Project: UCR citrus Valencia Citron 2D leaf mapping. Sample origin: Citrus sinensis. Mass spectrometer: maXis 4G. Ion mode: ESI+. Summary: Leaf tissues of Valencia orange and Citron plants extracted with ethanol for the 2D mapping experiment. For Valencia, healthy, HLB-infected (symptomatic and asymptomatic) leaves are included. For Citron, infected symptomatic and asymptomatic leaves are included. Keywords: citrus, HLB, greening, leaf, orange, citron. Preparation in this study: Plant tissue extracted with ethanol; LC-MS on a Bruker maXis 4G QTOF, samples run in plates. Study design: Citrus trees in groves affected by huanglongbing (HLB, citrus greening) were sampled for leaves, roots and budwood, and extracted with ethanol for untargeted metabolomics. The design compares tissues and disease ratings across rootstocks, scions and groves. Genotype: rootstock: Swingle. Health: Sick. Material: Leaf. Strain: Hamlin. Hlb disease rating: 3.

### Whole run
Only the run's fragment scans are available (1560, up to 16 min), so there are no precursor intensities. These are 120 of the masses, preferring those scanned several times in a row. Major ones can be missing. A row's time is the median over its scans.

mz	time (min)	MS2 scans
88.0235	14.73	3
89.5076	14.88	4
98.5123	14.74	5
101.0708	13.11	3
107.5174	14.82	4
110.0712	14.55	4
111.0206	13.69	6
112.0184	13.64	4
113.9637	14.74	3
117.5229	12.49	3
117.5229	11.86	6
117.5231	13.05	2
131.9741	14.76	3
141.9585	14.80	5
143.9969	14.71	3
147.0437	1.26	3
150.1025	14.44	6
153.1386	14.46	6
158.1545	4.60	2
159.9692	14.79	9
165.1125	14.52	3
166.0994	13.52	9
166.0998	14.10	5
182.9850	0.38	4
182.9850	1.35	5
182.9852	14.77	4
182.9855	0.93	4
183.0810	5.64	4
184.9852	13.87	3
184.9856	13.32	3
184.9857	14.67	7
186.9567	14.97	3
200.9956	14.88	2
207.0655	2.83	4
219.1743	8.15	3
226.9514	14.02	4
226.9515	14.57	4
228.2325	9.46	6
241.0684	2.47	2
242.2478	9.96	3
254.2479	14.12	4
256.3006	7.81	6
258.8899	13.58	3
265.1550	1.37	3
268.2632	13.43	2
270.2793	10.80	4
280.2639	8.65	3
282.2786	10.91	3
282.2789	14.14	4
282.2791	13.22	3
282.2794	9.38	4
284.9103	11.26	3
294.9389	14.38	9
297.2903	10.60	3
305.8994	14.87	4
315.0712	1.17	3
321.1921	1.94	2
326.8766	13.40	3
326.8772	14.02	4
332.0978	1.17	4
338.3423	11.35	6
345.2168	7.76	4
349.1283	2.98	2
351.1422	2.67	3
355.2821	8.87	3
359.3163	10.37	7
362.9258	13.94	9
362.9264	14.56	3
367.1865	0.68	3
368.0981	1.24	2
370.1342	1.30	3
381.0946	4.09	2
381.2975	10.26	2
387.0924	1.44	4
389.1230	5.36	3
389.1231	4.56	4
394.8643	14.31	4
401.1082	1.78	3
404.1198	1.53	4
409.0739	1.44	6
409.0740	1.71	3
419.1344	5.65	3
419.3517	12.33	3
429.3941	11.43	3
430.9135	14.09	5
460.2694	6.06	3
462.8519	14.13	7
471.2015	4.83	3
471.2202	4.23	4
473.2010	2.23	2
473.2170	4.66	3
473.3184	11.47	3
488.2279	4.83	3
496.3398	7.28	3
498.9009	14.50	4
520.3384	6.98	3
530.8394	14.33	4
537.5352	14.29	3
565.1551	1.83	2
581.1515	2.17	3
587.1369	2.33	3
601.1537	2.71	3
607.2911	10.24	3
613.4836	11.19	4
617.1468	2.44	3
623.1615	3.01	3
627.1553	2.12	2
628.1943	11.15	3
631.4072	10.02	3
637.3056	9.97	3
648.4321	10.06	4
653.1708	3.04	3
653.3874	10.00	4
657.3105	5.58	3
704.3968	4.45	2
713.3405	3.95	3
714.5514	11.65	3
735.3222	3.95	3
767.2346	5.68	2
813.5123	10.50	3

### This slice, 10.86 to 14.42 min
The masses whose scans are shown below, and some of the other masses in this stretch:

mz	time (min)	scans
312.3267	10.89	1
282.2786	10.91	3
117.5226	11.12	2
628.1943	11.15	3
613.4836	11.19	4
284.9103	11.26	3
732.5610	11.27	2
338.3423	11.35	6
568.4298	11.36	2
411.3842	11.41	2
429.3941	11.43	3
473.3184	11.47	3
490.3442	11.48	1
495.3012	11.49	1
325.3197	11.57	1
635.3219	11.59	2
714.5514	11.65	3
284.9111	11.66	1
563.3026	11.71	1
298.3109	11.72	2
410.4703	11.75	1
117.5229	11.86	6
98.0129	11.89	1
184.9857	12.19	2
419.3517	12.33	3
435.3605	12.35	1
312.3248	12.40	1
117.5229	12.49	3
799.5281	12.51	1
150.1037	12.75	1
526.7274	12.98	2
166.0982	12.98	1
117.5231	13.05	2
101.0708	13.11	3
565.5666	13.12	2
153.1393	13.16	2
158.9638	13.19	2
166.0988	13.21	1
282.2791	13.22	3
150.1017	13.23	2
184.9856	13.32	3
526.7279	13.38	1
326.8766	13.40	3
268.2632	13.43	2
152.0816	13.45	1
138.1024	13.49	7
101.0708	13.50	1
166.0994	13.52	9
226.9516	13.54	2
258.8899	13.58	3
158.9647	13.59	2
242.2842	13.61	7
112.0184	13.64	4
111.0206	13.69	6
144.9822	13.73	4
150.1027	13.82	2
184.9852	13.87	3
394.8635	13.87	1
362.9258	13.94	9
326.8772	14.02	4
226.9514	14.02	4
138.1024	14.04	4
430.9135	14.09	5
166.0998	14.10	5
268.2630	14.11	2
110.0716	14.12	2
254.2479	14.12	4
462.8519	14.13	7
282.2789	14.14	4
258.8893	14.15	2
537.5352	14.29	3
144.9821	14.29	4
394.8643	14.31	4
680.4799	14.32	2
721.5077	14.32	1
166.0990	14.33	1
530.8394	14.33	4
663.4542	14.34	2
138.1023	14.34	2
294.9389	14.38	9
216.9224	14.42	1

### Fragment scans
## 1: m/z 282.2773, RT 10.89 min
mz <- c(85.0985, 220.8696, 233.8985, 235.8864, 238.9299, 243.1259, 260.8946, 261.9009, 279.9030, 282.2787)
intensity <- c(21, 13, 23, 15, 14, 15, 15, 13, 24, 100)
Unassigned.

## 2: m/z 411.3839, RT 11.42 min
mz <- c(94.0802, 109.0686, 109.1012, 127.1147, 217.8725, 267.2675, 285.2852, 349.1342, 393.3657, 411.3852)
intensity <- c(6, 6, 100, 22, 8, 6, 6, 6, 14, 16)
Ion formula C26H51O3+; adduct and structure open. Estimated probability 0.92. Likely class: Fatty Acyls.
Peaks: 411.3852 C26H51O3+ precursor | 267.2675 C18H35O+ (C8H16O2 lost) | 109.1012 C8H13+

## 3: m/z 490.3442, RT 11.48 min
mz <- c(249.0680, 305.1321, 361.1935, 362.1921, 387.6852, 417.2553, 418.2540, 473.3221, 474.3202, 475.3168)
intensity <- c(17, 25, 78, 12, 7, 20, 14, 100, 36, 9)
Tentative composition C29H49NO3P+. Another ion of the same compound would help confirm this.

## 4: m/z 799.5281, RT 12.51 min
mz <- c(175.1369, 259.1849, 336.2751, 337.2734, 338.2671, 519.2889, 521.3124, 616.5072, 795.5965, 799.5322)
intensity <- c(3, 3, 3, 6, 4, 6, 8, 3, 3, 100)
No annotation.

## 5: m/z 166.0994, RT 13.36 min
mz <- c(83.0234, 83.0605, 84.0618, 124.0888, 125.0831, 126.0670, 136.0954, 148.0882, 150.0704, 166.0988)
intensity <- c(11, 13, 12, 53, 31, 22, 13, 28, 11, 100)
Losses from the precursor: H2O to 148.0882, C2H2O to 124.0888. Small ions: 83.0605 C4H7N2+.

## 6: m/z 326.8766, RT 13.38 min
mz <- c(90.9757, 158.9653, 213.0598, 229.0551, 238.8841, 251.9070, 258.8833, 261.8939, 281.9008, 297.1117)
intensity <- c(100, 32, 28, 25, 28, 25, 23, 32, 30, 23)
Likely inorganic or metal-containing ion. Estimated probability 0.65.

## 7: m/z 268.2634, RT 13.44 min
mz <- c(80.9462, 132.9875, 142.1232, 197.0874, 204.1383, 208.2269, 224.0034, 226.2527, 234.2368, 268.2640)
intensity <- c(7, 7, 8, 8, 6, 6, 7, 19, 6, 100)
Tentative composition C17H34NO+.

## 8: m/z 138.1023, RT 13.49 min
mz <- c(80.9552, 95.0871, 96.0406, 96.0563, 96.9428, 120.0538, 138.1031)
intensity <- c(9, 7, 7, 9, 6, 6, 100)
Tentative composition C7H12N3+.

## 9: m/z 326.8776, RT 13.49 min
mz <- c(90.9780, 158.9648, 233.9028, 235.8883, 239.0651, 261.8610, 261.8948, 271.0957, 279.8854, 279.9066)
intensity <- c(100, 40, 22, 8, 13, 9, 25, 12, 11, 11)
Likely inorganic or metal-containing ion. Estimated probability 0.65.

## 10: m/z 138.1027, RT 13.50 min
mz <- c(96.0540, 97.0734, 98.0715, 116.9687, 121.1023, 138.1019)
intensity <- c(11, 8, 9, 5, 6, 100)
Ion formula C7H12N3+; adduct and structure open.

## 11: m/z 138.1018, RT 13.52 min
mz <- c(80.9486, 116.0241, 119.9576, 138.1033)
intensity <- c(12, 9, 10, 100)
Tentative composition C7H12N3+. This scan alone may not settle the call.

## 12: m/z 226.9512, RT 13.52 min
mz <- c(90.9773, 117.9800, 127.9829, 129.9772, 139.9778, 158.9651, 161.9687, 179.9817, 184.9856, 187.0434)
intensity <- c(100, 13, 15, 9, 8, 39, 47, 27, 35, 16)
Likely salt cluster ion. Estimated probability 0.80.

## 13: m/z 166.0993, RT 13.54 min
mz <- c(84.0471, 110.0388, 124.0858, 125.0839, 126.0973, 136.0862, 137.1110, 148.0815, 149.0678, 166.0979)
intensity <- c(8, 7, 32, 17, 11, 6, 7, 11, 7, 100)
Unknown.

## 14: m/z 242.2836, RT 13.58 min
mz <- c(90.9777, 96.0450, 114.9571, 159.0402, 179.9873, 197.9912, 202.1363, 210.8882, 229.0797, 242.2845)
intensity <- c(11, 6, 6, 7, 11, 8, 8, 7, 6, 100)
Tentative composition C16H36N+. This scan alone may not settle the call.

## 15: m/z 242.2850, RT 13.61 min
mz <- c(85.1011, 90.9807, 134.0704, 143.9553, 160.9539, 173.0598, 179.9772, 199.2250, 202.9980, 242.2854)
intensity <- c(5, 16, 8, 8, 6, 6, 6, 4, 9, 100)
Tentative composition C16H36N+.

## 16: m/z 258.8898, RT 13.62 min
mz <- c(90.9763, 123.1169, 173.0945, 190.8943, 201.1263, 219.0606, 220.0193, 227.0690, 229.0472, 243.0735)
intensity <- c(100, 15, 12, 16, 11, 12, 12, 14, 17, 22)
Likely inorganic or metal-containing ion. This scan alone may not settle the call. Estimated probability 0.78.

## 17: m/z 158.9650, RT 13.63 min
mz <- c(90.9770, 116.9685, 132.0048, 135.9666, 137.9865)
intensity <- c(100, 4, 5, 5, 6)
Likely salt cluster ion. This scan alone may not settle the call. Estimated probability 0.95.

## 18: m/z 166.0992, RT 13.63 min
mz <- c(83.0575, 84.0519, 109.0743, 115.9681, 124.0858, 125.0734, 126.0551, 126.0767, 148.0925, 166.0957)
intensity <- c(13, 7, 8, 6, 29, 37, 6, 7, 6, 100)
No annotation.

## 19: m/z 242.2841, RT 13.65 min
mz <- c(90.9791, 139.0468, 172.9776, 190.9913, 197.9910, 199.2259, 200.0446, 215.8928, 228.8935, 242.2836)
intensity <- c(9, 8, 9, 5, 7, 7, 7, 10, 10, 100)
Tentative composition C16H36N+.

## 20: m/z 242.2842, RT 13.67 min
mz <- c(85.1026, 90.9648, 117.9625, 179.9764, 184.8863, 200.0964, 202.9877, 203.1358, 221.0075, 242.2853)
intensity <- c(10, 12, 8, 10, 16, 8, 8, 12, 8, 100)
Tentative composition C16H36N+.

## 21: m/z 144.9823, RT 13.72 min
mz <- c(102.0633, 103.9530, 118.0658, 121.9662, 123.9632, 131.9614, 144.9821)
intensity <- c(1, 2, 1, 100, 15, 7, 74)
Likely inorganic or metal-containing ion. Estimated probability 0.80.

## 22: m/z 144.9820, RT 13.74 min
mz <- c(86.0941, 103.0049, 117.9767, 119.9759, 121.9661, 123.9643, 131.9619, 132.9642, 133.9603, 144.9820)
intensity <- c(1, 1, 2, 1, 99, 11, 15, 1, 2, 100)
Likely inorganic or metal-containing ion. Estimated probability 0.80.

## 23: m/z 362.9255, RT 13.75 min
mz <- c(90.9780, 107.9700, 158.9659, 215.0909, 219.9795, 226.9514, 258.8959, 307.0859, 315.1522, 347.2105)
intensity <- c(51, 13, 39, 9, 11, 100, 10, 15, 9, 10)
Likely salt cluster ion. Estimated probability 0.80.

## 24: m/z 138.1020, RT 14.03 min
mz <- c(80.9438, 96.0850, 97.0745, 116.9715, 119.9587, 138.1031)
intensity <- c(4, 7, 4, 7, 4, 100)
Tentative composition C7H12N3+. This scan alone may not settle the call.

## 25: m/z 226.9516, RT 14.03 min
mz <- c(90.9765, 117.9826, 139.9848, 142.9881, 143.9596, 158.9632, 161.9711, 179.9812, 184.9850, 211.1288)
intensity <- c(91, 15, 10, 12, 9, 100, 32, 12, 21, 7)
Likely salt cluster ion. Estimated probability 0.80.

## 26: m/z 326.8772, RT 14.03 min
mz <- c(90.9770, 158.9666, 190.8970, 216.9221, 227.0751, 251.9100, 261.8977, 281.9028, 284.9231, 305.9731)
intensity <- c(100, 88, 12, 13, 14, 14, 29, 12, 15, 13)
Reads as salt cluster ion (C2H4O4Cl2F3Na3K+). This scan alone may not settle the call. Estimated probability 0.95.

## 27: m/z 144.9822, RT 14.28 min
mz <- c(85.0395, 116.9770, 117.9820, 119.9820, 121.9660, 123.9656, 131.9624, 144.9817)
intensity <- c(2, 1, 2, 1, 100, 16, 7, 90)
Likely inorganic or metal-containing ion. Estimated probability 0.80.

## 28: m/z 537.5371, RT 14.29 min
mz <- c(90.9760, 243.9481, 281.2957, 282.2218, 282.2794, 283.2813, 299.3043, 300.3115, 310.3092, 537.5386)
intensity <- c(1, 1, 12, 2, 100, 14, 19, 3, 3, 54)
[M+H]+ of C34H68N2O2; a weak lead is N-[2-(hexadecanoylamino)ethyl]hexadecanamide, CCCCCCCCCCCCCCCC(=O)NCCNC(=O)CCCCCCCCCCCCCCC or something close to it. Estimated probability 0.68. Likely class: Fatty Acyls.
Peaks: 537.5386 C34H69N2O2+ precursor | 299.3043 C18H39N2O+ | 282.2794 C18H36NO+ | 281.2957 C18H37N2+

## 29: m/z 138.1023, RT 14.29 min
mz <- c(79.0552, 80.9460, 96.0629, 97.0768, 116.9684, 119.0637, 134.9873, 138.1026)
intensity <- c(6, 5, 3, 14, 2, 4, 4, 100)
Tentative composition C7H12N3+. Estimated probability 0.52.
Peaks: 138.1026 C7H12N3+ precursor | 97.0768 C5H9N2+ (C2H3N lost) | 79.0552 C6H7+ (CH5N3 lost)

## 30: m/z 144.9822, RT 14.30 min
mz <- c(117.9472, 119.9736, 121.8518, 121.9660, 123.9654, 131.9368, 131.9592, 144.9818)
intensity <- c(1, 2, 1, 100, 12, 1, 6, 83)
Likely inorganic or metal-containing ion. Estimated probability 0.80.

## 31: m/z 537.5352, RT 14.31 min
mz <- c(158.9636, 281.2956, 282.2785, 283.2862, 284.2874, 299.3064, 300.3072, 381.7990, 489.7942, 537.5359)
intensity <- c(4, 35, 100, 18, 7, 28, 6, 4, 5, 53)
[M+H]+ of C34H68N2O2; a weak lead is N-[2-(hexadecanoylamino)ethyl]hexadecanamide, CCCCCCCCCCCCCCCC(=O)NCCNC(=O)CCCCCCCCCCCCCCC or something close to it. Estimated probability 0.67. Likely class: Fatty Acyls. This scan alone may not settle the call.
Peaks: 537.5359 C34H69N2O2+ precursor | 299.3064 C18H39N2O+ | 282.2785 C18H36NO+ | 281.2956 C18H37N2+

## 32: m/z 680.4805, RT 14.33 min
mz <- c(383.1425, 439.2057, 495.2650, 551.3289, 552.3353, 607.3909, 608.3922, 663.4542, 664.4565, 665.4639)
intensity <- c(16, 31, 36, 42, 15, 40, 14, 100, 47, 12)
Tentatively Tris(2,4-di-tert-butylphenyl)phosphate, CC(C)(C)c1ccc(OP(=O)(Oc2ccc(C(C)(C)C)cc2C(C)(C)C)Oc2ccc(C(C)(C)C)cc2C(C)(C)C)c(C(C)(C)C)c1 (C42H63O4P, [M+NH4]+). Estimated probability 0.63.
Structure candidates for C42H63O4P [M+NH4]+, most likely first: Tris(2,4-di-tert-butylphenyl)phosphate, CC(C)(C)c1ccc(OP(=O)(Oc2ccc(C(C)(C)C)cc2C(C)(C)C)Oc2ccc(C(C)(C)C)cc2C(C)(C)C)c(C(C)(C)C)c1: 63% | other: 37%
Peaks: 663.4542 C42H64O4P+ (NH3 lost) | 607.3909 C38H56O4P+ (C4H11N lost) | 552.3353 C34H49O4P+• | 551.3289 C34H48O4P+ (C8H19N lost) | 495.2650 C30H40O4P+ (C12H27N lost) | 383.1425 C22H24O4P+

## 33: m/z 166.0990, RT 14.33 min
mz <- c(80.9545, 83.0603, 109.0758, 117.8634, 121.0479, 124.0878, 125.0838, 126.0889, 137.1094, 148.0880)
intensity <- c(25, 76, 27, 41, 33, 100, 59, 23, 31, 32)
Losses from the precursor: H2O to 148.0880, C2H2O to 124.0878. Small ions: 109.0758 C6H9N2+, 83.0603 C4H7N2+.

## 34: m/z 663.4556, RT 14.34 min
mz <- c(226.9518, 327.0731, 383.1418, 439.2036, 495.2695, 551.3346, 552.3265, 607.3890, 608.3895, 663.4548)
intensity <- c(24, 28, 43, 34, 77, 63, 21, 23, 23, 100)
Comes out with scan 32, and together they fit one molecule, C42H63O4P, as [M+NH4]+ there and [M+H]+ here. So this ion is probably C42H64O4P+.

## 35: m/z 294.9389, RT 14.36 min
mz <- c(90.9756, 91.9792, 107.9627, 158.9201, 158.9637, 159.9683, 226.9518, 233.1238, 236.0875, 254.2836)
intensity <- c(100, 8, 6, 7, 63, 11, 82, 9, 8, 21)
Likely salt cluster ion. Estimated probability 0.80.

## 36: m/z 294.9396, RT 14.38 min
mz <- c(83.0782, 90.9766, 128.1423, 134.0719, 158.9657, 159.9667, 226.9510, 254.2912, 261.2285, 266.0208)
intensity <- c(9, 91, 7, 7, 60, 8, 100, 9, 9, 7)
Likely salt cluster ion. Estimated probability 0.80.

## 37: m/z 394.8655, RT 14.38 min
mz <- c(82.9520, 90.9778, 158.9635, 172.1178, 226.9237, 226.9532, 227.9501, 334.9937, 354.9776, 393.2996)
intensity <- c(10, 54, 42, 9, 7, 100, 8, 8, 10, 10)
Likely inorganic or metal-containing ion. Estimated probability 0.80.

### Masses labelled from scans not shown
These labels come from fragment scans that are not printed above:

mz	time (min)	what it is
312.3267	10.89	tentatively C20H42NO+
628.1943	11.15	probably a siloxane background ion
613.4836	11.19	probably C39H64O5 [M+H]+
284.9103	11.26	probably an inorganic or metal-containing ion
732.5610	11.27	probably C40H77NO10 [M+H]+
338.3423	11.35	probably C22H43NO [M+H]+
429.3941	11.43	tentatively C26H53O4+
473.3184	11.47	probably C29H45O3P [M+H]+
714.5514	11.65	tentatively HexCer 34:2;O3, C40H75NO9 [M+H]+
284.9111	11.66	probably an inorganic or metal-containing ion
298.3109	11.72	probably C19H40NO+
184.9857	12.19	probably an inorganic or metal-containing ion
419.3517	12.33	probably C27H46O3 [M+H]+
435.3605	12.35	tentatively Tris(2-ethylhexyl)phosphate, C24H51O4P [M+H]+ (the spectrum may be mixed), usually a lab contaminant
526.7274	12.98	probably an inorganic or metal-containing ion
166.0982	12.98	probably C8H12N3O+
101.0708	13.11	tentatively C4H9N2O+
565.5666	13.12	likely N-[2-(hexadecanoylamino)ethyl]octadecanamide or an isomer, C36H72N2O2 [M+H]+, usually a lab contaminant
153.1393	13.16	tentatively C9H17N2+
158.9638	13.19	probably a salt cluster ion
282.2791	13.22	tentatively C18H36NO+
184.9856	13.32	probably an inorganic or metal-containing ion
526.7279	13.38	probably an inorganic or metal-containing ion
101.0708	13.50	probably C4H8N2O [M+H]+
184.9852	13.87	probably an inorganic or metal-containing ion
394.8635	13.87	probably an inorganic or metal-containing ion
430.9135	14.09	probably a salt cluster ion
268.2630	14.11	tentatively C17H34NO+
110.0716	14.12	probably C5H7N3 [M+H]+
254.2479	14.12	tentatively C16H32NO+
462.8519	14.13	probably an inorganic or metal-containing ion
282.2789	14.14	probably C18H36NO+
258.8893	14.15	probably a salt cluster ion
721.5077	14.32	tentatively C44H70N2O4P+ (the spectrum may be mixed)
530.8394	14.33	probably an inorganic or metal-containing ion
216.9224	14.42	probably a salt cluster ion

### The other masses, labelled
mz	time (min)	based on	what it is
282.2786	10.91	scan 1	no label
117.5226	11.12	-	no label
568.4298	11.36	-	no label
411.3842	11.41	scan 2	C26H51O3+
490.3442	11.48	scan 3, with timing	probably [M+NH4]+ of the molecule that gives 473.3184 (C29H45O3P)
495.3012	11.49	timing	probably [M+Na]+ of the molecule that gives 473.3184 (C29H45O3P)
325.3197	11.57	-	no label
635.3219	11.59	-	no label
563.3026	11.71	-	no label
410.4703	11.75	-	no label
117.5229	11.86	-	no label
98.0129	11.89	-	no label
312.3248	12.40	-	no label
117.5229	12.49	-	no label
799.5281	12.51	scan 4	no label
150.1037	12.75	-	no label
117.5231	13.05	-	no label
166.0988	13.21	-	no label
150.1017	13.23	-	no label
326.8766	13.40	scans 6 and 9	probably an inorganic or metal-containing ion
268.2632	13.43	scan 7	tentatively C17H34NO+
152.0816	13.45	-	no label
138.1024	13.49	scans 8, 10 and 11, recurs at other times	tentatively C7H12N3+ (perhaps background, or a peak's tail)
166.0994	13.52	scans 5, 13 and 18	no label
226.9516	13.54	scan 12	probably a salt cluster ion
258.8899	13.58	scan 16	probably an inorganic or metal-containing ion
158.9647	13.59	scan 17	probably a salt cluster ion
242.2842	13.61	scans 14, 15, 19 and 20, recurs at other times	tentatively C16H36N+ (perhaps background, or a peak's tail)
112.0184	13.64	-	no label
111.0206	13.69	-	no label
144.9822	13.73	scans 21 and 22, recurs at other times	probably an inorganic or metal-containing ion (perhaps background, or a peak's tail)
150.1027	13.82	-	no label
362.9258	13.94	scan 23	probably a salt cluster ion
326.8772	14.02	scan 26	probably a salt cluster ion
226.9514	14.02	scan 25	probably a salt cluster ion
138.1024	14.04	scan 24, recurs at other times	tentatively C7H12N3+ (perhaps background, or a peak's tail)
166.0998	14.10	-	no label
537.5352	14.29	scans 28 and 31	tentatively N-[2-(hexadecanoylamino)ethyl]hexadecanamide or an isomer, C34H68N2O2 [M+H]+, usually a lab contaminant
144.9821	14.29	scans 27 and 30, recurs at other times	probably an inorganic or metal-containing ion (perhaps background, or a peak's tail)
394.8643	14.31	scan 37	probably an inorganic or metal-containing ion
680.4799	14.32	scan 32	tentatively Tris(2,4-di-tert-butylphenyl)phosphate, C42H63O4P [M+NH4]+, usually a lab contaminant
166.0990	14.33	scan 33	no label
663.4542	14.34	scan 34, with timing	probably [M+H]+ of the molecule that gives 680.4799 (tentatively Tris(2,4-di-tert-butylphenyl)phosphate), usually a lab contaminant
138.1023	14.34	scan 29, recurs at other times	tentatively C7H12N3+ (perhaps background, or a peak's tail)
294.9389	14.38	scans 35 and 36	probably a salt cluster ion

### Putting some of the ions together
- At 11.47 min, 3 masses probably come from one molecule, C29H45O3P: 473.3184 [M+H]+, 495.3012 [M+Na]+ and 490.3442 [M+NH4]+.
- At 14.32 min, 2 masses probably come from one molecule, tentatively Tris(2,4-di-tert-butylphenyl)phosphate (C42H63O4P), usually a lab contaminant: 680.4799 [M+NH4]+ and 663.4542 [M+H]+.